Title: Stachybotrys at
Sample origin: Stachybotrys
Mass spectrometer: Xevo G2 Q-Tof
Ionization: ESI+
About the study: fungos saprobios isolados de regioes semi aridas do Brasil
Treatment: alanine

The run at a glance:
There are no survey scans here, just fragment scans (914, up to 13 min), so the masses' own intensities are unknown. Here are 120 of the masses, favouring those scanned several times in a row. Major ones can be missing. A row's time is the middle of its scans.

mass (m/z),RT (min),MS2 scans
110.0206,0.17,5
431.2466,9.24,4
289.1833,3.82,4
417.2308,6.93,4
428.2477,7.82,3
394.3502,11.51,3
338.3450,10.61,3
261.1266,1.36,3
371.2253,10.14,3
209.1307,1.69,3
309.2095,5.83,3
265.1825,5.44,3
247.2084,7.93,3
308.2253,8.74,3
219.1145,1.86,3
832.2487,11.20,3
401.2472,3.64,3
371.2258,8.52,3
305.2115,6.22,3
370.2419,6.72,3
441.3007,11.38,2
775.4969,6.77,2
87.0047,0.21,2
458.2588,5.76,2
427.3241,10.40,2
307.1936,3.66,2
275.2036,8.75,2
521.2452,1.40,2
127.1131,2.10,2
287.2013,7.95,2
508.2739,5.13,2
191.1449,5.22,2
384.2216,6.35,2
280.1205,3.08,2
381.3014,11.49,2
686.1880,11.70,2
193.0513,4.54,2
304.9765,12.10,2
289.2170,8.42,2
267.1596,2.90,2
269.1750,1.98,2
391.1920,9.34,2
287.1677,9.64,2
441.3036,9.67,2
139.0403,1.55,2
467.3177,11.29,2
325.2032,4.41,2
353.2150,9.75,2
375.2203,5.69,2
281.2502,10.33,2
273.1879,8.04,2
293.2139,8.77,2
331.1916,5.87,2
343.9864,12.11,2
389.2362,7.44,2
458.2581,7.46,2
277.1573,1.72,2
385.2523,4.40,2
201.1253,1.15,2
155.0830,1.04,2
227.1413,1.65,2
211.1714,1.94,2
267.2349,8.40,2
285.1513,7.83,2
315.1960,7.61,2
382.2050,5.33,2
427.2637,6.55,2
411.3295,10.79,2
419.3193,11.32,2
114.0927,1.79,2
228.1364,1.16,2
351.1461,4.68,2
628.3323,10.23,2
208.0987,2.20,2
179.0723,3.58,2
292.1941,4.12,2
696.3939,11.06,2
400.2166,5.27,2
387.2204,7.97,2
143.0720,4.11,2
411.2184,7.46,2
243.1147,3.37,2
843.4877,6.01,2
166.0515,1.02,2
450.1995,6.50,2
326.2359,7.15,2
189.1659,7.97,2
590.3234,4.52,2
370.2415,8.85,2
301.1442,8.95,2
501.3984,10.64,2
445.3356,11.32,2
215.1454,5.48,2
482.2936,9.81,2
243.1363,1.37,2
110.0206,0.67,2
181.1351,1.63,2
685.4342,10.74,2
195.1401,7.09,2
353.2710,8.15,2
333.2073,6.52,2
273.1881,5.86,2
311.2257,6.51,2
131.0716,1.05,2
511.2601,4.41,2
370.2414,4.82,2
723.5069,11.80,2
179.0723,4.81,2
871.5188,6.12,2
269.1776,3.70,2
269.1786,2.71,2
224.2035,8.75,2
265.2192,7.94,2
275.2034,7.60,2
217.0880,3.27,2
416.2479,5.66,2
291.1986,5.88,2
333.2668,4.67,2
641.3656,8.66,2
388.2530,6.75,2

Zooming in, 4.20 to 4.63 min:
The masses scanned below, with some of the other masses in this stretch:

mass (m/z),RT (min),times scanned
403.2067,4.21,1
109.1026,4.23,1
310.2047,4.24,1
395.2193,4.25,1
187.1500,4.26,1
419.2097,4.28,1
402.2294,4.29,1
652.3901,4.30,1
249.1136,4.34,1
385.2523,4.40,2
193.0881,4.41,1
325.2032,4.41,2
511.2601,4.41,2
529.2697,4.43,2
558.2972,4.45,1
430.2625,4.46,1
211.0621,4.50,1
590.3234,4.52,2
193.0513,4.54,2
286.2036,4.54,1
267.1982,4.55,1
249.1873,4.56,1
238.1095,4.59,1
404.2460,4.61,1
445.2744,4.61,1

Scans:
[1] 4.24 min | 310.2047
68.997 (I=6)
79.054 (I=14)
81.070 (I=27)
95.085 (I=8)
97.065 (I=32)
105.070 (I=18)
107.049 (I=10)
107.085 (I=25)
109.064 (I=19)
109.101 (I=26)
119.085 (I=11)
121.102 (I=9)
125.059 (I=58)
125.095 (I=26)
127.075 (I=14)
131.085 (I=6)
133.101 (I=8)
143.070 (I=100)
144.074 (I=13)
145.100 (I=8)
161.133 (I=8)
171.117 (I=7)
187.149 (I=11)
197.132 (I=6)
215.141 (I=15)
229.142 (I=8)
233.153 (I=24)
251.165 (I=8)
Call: Ion C17H28NO4+, likely [M+NH4]+ of C17H24O4; structure open.
Peaks:
  251.165 = C15H23O3+ (C2H5NO lost)
  233.153 = C15H21O2+ (C2H7NO2 lost)
  229.142 = C12H21O4+ (C5H7N lost)
  215.141 = C15H19O+
  197.132 = C15H17+
  187.149 = C14H19+ (C3H9NO4 lost)
  161.133 = C12H17+ (C5H11NO4 lost)
  145.100 = C11H13+ (C6H15NO4 lost)
  143.070 = C7H11O3+ (C10H17NO lost)
  133.101 = C10H13+ (C7H15NO4 lost)
  131.085 = C10H11+ (C7H17NO4 lost)
  127.075 = C7H11O2+ (C10H17NO2 lost)
  125.095 = C8H13O+ (C9H15NO3 lost)
  125.059 = C7H9O2+ (C10H19NO2 lost)
  121.102 = C9H13+ (C8H15NO4 lost)
  119.085 = C9H11+ (C8H17NO4 lost)
  109.101 = C8H13+
  109.064 = C7H9O+
  107.085 = C8H11+
  107.049 = C7H7O+
  105.070 = C8H9+
  97.065 = C6H9O+
  95.085 = C7H11+
  81.070 = C6H9+
  79.054 = C6H7+
  68.997 = C3HO2+

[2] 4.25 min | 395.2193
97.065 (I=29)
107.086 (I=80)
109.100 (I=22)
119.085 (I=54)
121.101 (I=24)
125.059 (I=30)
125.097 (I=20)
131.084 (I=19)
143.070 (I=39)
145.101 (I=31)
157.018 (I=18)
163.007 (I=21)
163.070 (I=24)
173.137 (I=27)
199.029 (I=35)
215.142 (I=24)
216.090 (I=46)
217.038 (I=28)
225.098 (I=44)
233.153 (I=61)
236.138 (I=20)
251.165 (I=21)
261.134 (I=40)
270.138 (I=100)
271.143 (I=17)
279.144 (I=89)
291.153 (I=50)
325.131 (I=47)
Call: Small ions: 145.101 C11H13+, 125.097 C8H13O+, 121.101 C9H13+, 119.085 C9H11+, 109.100 C8H13+, 107.086 C8H11+, 97.065 C6H9O+. No confident formula. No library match.

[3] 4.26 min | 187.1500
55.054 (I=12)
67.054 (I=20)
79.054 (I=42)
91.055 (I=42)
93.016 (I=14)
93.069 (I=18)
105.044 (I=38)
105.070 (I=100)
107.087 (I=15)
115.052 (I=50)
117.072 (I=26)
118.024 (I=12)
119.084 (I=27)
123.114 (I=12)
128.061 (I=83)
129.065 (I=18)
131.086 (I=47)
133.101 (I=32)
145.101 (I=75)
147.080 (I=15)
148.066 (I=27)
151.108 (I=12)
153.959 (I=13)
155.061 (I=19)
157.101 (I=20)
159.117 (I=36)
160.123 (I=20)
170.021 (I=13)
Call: Composition C14H19+; not identified further.

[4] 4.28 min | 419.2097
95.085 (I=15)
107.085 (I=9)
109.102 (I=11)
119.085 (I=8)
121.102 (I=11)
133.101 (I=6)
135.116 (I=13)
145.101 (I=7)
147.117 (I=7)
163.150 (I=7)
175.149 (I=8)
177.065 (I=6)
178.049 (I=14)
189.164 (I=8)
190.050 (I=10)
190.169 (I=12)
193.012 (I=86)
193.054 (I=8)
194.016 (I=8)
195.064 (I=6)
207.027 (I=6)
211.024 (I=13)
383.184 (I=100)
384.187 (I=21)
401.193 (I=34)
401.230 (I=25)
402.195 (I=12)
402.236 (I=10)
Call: Ion C23H31O7+, likely [M+H]+ of C23H30O7; structure open.
Peaks:
  401.193 = C23H29O6+ (H2O lost)
  383.184 = C23H27O5+ (2 H2O lost)
  211.024 = C9H7O6+
  195.064 = C10H11O4+
  193.012 = C9H5O5+
  189.164 = C14H21+
  147.117 = C11H15+
  145.101 = C11H13+
  135.116 = C10H15+
  133.101 = C10H13+
  121.102 = C9H13+
  119.085 = C9H11+
  107.085 = C8H11+
  95.085 = C7H11+
Chance of each structure for C23H30O7 [M+H]+:
  CC1CCC2C(C)(C)C(O)C(O)CC2(C)C12Cc1c(O)cc3c(c1O2)C(=O)OC3O, p=0.15
  MX-1, CC1CCC2C(C)(C)C(O)C(O)CC2(C)C12Cc1c(O)cc(C=O)c(C(=O)O)c1O2, p=0.15
  CC(C)=CCCC(C)=CCCC1(C)Oc2c(c(O)cc(C(=O)O)c2C(=O)O)CC1O, p=0.11
  CC1CCC2C(C)(C)C(O)C(O)CC2(C)C12Cc1c(O)cc(C(=O)O)c(C=O)c1O2, p=0.04
  other, p=0.55

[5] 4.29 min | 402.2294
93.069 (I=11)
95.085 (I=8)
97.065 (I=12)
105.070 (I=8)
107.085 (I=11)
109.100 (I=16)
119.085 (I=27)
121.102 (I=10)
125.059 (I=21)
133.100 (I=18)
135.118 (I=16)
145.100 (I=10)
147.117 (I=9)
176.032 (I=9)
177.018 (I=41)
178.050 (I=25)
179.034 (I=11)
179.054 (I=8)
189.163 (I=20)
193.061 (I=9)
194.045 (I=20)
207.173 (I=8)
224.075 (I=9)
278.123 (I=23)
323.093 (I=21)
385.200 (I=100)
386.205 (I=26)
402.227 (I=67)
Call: Ion C23H32NO5+, likely [M+H]+ of C23H31NO5; structure open.
Peaks:
  402.227 = precursor
  385.200 = C23H29O5+ (NH3 lost)
  207.173 = C14H23O+ (C9H9NO4 lost)
  194.045 = C9H8NO4+
  189.163 = C14H21+
  179.034 = C9H7O4+
  178.050 = C9H8NO3+
  177.018 = C9H5O4+
  147.117 = C11H15+
  145.100 = C11H13+
  135.118 = C10H15+
  133.100 = C10H13+
  125.059 = C7H9O2+
  121.102 = C9H13+
  119.085 = C9H11+
  109.100 = C8H13+
  107.085 = C8H11+
  105.070 = C8H9+
  97.065 = C6H9O+
  95.085 = C7H11+
  93.069 = C7H9+

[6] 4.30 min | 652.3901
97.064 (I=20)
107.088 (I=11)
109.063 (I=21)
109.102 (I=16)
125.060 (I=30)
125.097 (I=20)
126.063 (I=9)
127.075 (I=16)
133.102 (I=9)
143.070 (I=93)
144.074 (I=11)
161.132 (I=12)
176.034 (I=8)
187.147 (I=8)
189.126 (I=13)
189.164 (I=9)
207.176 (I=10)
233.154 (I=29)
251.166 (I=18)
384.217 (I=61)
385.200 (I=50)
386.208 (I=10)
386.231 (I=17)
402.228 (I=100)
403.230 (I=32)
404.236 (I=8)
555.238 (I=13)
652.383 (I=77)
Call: Small ions: 161.132 C12H17+, 125.097 C8H13O+, 109.102 C8H13+. Candidate ion formulas, none certain: C38H54NO8+ 0.26. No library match.

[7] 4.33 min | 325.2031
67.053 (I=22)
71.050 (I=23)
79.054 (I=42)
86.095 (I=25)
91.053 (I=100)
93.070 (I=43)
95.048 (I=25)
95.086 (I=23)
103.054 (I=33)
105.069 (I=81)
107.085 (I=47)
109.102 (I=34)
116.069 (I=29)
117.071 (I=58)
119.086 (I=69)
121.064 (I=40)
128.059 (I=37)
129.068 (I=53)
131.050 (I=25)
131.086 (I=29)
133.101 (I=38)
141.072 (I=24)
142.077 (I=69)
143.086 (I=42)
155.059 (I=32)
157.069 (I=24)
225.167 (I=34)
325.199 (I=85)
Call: Small ions: 133.101 C10H13+, 131.086 C10H11+, 119.086 C9H11+, 117.071 C9H9+, 116.069 C5H10NO2+, 107.085 C8H11+, 105.069 C8H9+, 103.054 C8H7+, 95.086 C7H11+, 93.070 C7H9+, 91.053 C7H7+, 86.095 C5H12N+, 79.054 C6H7+, 71.050 C4H7O+. No confident formula. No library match.

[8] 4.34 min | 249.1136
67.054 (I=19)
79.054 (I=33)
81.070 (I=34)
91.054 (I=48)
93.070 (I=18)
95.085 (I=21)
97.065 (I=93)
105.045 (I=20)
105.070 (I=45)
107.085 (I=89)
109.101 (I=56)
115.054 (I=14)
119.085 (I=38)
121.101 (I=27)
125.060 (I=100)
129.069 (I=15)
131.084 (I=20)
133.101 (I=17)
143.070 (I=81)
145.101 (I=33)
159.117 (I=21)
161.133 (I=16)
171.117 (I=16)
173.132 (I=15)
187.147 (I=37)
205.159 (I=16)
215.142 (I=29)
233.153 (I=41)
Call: Best ion formula, uncertain: C14H17O4+.
Peaks:
  171.117 = C13H15+ (CH2O4 lost)
  161.133 = C12H17+ (C2O4 lost)
  159.117 = C12H15+ (C2H2O4 lost)
  145.101 = C11H13+ (C3H4O4 lost)
  143.070 = C7H11O3+ (C7H6O lost)
  133.101 = C10H13+ (C4H4O4 lost)
  131.084 = C10H11+ (C4H6O4 lost)
  129.069 = C10H9+ (C4H8O4 lost)
  125.060 = C7H9O2+ (C7H8O2 lost)
  121.101 = C9H13+ (C5H4O4 lost)
  119.085 = C9H11+ (C5H6O4 lost)
  115.054 = C9H7+ (C5H10O4 lost)
  109.101 = C8H13+ (C6H4O4 lost)
  107.085 = C8H11+ (C6H6O4 lost)
  105.070 = C8H9+ (C6H8O4 lost)
  97.065 = C6H9O+ (C8H8O3 lost)
  95.085 = C7H11+ (C7H6O4 lost)
  93.070 = C7H9+ (C7H8O4 lost)
  91.054 = C7H7+ (C7H10O4 lost)
  81.070 = C6H9+ (C8H8O4 lost)
  79.054 = C6H7+ (C8H10O4 lost)
  67.054 = C5H7+ (C9H10O4 lost)

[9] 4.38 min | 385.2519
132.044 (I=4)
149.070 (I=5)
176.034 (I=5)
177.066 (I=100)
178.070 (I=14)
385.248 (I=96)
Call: Ion C23H33N2O3+, likely [M+H]+ of C23H32N2O3; structure open. Likely class: Isoindoles and derivatives.
Peaks:
  385.248 = precursor
  177.066 = C9H9N2O2+
  176.034 = C9H6NO3+
  149.070 = C8H9N2O+
Chance of each structure for C23H32N2O3 [M+H]+:
  CC1CCC2C(C)(C)C(O)CCC2(C)C12Cc1c(O)cc3c(c1O2)C(N)=NC3, p=0.13
  CC1CCC2C(C)(C)C(O)CCC2(C)C12Cc1c(O)cc3c(c1O2)CNC3=N, p=0.05
  other, p=0.82

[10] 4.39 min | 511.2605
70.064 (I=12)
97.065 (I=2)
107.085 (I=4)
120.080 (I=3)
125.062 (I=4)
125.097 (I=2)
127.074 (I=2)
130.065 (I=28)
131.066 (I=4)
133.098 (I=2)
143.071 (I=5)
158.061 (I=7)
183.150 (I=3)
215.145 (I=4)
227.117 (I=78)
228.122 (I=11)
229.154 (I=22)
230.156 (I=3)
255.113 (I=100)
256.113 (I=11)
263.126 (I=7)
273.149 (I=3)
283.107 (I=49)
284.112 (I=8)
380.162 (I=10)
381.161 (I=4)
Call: Ion C27H35N4O6+, likely [M+H]+ of C27H34N4O6; structure open.
Peaks:
  283.107 = C16H15N2O3+
  255.113 = C15H15N2O2+
  229.154 = C11H21N2O3+
  227.117 = C14H15N2O+
  158.061 = C10H8NO+
  143.071 = C7H11O3+
  130.065 = C9H8N+
  70.064 = C4H8N+

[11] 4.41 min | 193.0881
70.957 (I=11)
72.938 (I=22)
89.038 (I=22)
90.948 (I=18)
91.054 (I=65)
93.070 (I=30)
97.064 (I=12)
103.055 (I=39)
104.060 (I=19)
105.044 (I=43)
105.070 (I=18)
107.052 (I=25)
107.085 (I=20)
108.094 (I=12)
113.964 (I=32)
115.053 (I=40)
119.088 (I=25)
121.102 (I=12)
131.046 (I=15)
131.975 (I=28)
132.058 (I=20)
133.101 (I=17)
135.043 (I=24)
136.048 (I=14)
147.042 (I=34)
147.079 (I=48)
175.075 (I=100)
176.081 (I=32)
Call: Composition C11H13O3+; not identified further.

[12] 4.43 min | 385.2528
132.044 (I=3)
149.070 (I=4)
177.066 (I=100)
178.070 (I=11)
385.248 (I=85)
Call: Ion C23H33N2O3+, likely [M+H]+ of C23H32N2O3; structure open.
Peaks:
  385.248 = precursor
  177.066 = C9H9N2O2+
Chance of each structure for C23H32N2O3 [M+H]+:
  CC1CCC2C(C)(C)C(O)CCC2(C)C12Cc1c(O)cc3c(c1O2)C(N)=NC3, p=0.13
  CC1CCC2C(C)(C)C(O)CCC2(C)C12Cc1c(O)cc3c(c1O2)CNC3=N, p=0.05
  other, p=0.82

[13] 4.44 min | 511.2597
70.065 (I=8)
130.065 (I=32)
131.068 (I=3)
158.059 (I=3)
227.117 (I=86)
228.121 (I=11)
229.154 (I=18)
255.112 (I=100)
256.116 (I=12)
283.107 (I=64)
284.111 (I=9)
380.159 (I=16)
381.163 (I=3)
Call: Ion C27H35N4O6+, likely [M+H]+ of C27H34N4O6; structure open.
Peaks:
  380.159 = C21H22N3O4+ (C6H13NO2 lost)
  283.107 = C16H15N2O3+
  255.112 = C15H15N2O2+
  229.154 = C11H21N2O3+
  227.117 = C14H15N2O+
  130.065 = C9H8N+
  70.065 = C4H8N+

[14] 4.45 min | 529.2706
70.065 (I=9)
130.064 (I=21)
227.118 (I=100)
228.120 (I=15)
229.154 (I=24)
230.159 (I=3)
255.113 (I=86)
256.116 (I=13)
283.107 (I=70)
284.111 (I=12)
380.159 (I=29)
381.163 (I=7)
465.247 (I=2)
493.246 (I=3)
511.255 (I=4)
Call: Composition C27H37N4O7+; not identified further. This ion alone may not settle the call.
Peaks:
  511.255 = C27H35N4O6+ (H2O lost)
  380.159 = C21H22N3O4+ (C6H15NO3 lost)
  283.107 = C16H15N2O3+
  255.113 = C15H15N2O2+
  229.154 = C11H21N2O3+
  227.118 = C14H15N2O+
  130.064 = C9H8N+
  70.065 = C4H8N+

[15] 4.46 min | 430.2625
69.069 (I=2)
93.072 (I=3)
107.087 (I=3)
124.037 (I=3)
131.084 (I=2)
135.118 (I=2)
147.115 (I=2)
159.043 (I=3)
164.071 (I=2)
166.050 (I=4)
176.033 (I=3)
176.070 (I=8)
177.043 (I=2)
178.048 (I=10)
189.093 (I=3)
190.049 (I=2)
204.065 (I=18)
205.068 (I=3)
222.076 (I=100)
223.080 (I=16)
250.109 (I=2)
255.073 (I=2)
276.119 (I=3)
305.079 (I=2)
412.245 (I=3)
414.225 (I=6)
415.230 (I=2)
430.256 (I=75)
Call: [M+H]+ of C25H35NO5; probably Stachybotramide, CC1CCC2C(C)(C)C(O)CCC2(C)C12Cc1c(O)cc3c(c1O2)CN(CCO)C3=O or a near isomer.
Peaks:
  430.256 = precursor
  414.225 = C24H32NO5+ (CH4 lost)
  222.076 = C11H12NO4+
  204.065 = C11H10NO3+
  176.070 = C10H10NO2+
Chance of each structure for C25H35NO5 [M+H]+:
  Stachybotramide, CC1CCC2C(C)(C)C(O)CCC2(C)C12Cc1c(O)cc3c(c1O2)CN(CCO)C3=O, p=0.14
  CC(C)=CCC=C(C)CCCC1(C)Oc2c(c(O)cc3c2CN(CCO)C3=O)CC1O, p=0.06
  Chartarlactam H, CC1CCC2C(C)(C)C(O)CCC2(C)C12Cc1c(O)cc3c(c1O2)C(=O)N(CCO)C3, p=0.06
  Stachybotrin, CC1CCC2C(C)(C)C(O)CCC2(C)C12Cc1c(O)cc(C3=NCCO3)c(CO)c1O2, p=0.05
  Spirodihydrobenzofuranlactam II, CC1CCC2C(C)(C)C(O)CCC2(C)C12Cc1c(cc3c(c1O)CN(CCO)C3=O)O2, p=0.04
  other, p=0.65

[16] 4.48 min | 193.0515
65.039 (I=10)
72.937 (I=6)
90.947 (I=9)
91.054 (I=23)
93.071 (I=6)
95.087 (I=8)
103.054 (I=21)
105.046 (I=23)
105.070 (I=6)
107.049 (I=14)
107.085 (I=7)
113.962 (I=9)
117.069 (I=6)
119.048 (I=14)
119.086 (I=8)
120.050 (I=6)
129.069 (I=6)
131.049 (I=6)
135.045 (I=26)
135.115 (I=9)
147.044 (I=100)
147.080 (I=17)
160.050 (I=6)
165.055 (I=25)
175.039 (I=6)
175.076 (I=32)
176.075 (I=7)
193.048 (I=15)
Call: Composition C10H9O4+; not identified further.
Peaks:
  193.048 = precursor
  175.039 = C10H7O3+ (H2O lost)
  165.055 = C9H9O3+ (CO lost)
  147.044 = C9H7O2+ (CH2O2 lost)
  135.045 = C8H7O2+ (C2H2O2 lost)
  131.049 = C9H7O+ (CH2O3 lost)
  119.048 = C8H7O+ (C2H2O3 lost)
  107.049 = C7H7O+ (C3H2O3 lost)
  105.070 = C8H9+ (C2O4 lost)
  103.054 = C8H7+ (C2H2O4 lost)
  91.054 = C7H7+ (C3H2O4 lost)
  65.039 = C5H5+ (C5H4O4 lost)

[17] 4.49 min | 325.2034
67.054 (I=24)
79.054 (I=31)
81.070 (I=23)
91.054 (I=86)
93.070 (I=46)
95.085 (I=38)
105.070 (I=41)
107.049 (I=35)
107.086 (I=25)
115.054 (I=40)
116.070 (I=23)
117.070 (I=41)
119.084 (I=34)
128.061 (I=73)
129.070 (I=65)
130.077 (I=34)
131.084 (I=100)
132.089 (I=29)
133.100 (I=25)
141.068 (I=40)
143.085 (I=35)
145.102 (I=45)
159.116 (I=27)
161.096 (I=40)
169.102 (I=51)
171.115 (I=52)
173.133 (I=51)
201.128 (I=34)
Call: Ion C18H29O5+, likely [M+H]+ of C18H28O5; structure open.
Peaks:
  173.133 = C13H17+ (C5H12O5 lost)
  171.115 = C13H15+
  169.102 = C13H13+
  161.096 = C11H13O+ (C7H16O4 lost)
  159.116 = C12H15+ (C6H14O5 lost)
  145.102 = C11H13+ (C7H16O5 lost)
  143.085 = C11H11+
  133.100 = C10H13+ (C8H16O5 lost)
  130.077 = C10H10+•
  129.070 = C10H9+
  128.061 = C10H8+•
  119.084 = C9H11+
  117.070 = C9H9+
  115.054 = C9H7+
  107.086 = C8H11+
  107.049 = C7H7O+
  105.070 = C8H9+
  95.085 = C7H11+
  93.070 = C7H9+
  91.054 = C7H7+
  81.070 = C6H9+
  79.054 = C6H7+
  67.054 = C5H7+

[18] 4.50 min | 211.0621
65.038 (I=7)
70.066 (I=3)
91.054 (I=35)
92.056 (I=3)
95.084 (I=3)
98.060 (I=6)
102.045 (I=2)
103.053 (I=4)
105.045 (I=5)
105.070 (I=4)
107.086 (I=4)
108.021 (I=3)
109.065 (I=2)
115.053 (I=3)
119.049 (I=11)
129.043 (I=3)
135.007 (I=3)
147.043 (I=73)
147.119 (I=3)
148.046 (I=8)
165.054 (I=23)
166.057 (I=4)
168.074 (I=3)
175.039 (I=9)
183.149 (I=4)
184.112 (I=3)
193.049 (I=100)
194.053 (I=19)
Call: Ion C10H11O5+, likely [M+H]+ of C10H10O5; structure open.
Peaks:
  193.049 = C10H9O4+ (H2O lost)
  175.039 = C10H7O3+ (2 H2O lost)
  165.054 = C9H9O3+ (CH2O2 lost)
  147.043 = C9H7O2+ (CH2O2 + H2O lost)
  119.049 = C8H7O+ (C2H4O4 lost)
  105.070 = C8H9+ (C2H2O5 lost)
  91.054 = C7H7+ (C3H4O5 lost)
  65.038 = C5H5+ (C5H6O5 lost)

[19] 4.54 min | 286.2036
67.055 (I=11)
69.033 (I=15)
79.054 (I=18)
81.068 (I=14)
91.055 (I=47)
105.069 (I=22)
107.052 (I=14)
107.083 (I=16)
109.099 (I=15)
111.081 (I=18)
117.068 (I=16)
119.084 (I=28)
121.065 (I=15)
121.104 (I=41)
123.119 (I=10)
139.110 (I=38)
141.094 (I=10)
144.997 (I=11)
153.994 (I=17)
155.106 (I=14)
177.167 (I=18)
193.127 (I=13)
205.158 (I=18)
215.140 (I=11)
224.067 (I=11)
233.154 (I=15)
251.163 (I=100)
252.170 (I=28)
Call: Ion C15H28NO4+, likely [M+NH4]+ of C15H24O4; structure open.
Peaks:
  252.170 = C15H24O3+•
  251.163 = C15H23O3+ (H2O + NH3 lost)
  233.154 = C15H21O2+ (2 H2O + NH3 lost)
  205.158 = C14H21O+
  155.106 = C9H15O2+ (C6H13NO2 lost)
  139.110 = C9H15O+ (C6H13NO3 lost)
  121.065 = C8H9O+
  111.081 = C7H11O+ (C8H17NO3 lost)
  105.069 = C8H9+
  91.055 = C7H7+
  79.054 = C6H7+
  69.033 = C4H5O+
  67.055 = C5H7+

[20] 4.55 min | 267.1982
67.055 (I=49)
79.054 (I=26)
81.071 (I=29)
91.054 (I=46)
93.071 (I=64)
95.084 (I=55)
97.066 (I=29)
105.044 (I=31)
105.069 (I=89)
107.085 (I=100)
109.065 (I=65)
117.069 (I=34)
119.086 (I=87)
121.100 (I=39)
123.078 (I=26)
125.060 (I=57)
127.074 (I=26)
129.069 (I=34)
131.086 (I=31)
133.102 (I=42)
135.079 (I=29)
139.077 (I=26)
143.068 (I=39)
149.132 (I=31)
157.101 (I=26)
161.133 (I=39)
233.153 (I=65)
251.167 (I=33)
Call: Composition C16H27O3+; not identified further.
Peaks:
  233.153 = C15H21O2+
  161.133 = C12H17+ (C4H10O3 lost)
  149.132 = C11H17+ (C5H10O3 lost)
  135.079 = C9H11O+ (C7H16O2 lost)
  133.102 = C10H13+ (C6H14O3 lost)
  131.086 = C10H11+
  129.069 = C10H9+
  125.060 = C7H9O2+ (C9H18O lost)
  121.100 = C9H13+ (C7H14O3 lost)
  119.086 = C9H11+ (C7H16O3 lost)
  117.069 = C9H9+
  109.065 = C7H9O+ (C9H18O2 lost)
  107.085 = C8H11+ (C8H16O3 lost)
  105.069 = C8H9+ (C8H18O3 lost)
  95.084 = C7H11+ (C9H16O3 lost)
  93.071 = C7H9+ (C9H18O3 lost)
  91.054 = C7H7+ (C9H20O3 lost)
  79.054 = C6H7+ (C10H20O3 lost)
  67.055 = C5H7+

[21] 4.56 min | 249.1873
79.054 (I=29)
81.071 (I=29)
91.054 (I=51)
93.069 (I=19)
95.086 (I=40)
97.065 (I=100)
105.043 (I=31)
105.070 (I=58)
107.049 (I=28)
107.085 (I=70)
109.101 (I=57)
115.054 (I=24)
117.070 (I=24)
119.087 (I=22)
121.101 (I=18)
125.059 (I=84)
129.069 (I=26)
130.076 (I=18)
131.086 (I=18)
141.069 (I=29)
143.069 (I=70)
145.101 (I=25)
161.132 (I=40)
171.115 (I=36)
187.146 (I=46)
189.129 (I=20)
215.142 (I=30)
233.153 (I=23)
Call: Composition C16H25O2+; not identified further.
Peaks:
  233.153 = C15H21O2+ (CH4 lost)
  215.142 = C15H19O+
  171.115 = C13H15+
  161.132 = C12H17+ (C4H8O2 lost)
  145.101 = C11H13+ (C5H12O2 lost)
  131.086 = C10H11+ (C6H14O2 lost)
  130.076 = C10H10+•
  129.069 = C10H9+
  125.059 = C7H9O2+ (C9H16 lost)
  121.101 = C9H13+ (C7H12O2 lost)
  117.070 = C9H9+ (C7H16O2 lost)
  115.054 = C9H7+
  109.101 = C8H13+ (C8H12O2 lost)
  107.085 = C8H11+ (C8H14O2 lost)
  107.049 = C7H7O+ (C9H18O lost)
  105.070 = C8H9+ (C8H16O2 lost)
  97.065 = C6H9O+ (C10H16O lost)
  95.086 = C7H11+ (C9H14O2 lost)
  93.069 = C7H9+ (C9H16O2 lost)
  91.054 = C7H7+ (C9H18O2 lost)
  81.071 = C6H9+ (C10H16O2 lost)
  79.054 = C6H7+ (C10H18O2 lost)

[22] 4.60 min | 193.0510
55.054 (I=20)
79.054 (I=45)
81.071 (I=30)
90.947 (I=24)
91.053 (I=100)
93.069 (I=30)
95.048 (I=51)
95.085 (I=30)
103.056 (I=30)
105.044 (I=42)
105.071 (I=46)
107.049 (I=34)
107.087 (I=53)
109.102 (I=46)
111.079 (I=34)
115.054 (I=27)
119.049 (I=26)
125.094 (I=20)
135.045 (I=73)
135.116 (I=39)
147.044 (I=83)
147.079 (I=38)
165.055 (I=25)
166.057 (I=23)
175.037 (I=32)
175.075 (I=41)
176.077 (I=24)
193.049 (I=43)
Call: Comes out with scan 18, and together they fit one molecule, C10H10O5, as [M+H]+ there and [M+H-H2O]+ here. The ion is then C10H9O4+.

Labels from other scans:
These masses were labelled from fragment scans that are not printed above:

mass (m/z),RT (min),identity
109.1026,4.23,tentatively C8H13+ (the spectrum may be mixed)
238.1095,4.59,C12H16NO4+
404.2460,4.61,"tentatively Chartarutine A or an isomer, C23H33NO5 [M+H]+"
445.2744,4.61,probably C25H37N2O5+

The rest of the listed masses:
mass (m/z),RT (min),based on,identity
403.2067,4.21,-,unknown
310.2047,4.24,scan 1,probably C17H24O4 [M+NH4]+
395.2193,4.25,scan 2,unknown
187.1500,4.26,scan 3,probably C14H19+
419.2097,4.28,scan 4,probably C23H30O7 [M+H]+
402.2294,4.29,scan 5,probably C23H31NO5 [M+H]+
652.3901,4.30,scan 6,unknown
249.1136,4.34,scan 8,tentatively C14H17O4+
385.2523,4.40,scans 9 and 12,probably C23H32N2O3 [M+H]+
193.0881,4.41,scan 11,probably C11H13O3+
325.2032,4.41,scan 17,probably C18H28O5 [M+H]+
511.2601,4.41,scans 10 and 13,probably C27H34N4O6 [M+H]+
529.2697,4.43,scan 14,probably C27H37N4O7+
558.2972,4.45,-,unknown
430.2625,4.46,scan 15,"likely Stachybotramide or an isomer, C25H35NO5 [M+H]+"
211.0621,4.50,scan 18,probably C10H10O5 [M+H]+
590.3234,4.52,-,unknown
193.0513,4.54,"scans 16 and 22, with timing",probably [M+H-H2O]+ of the molecule that gives 211.0621 (C10H10O5)
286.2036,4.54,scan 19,probably C15H24O4 [M+NH4]+
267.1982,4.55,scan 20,C16H27O3+
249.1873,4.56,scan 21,C16H25O2+

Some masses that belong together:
- At 4.50 min, 2 masses probably come from one molecule, C10H10O5: 211.0621 [M+H]+ and 193.0513 [M+H-H2O]+.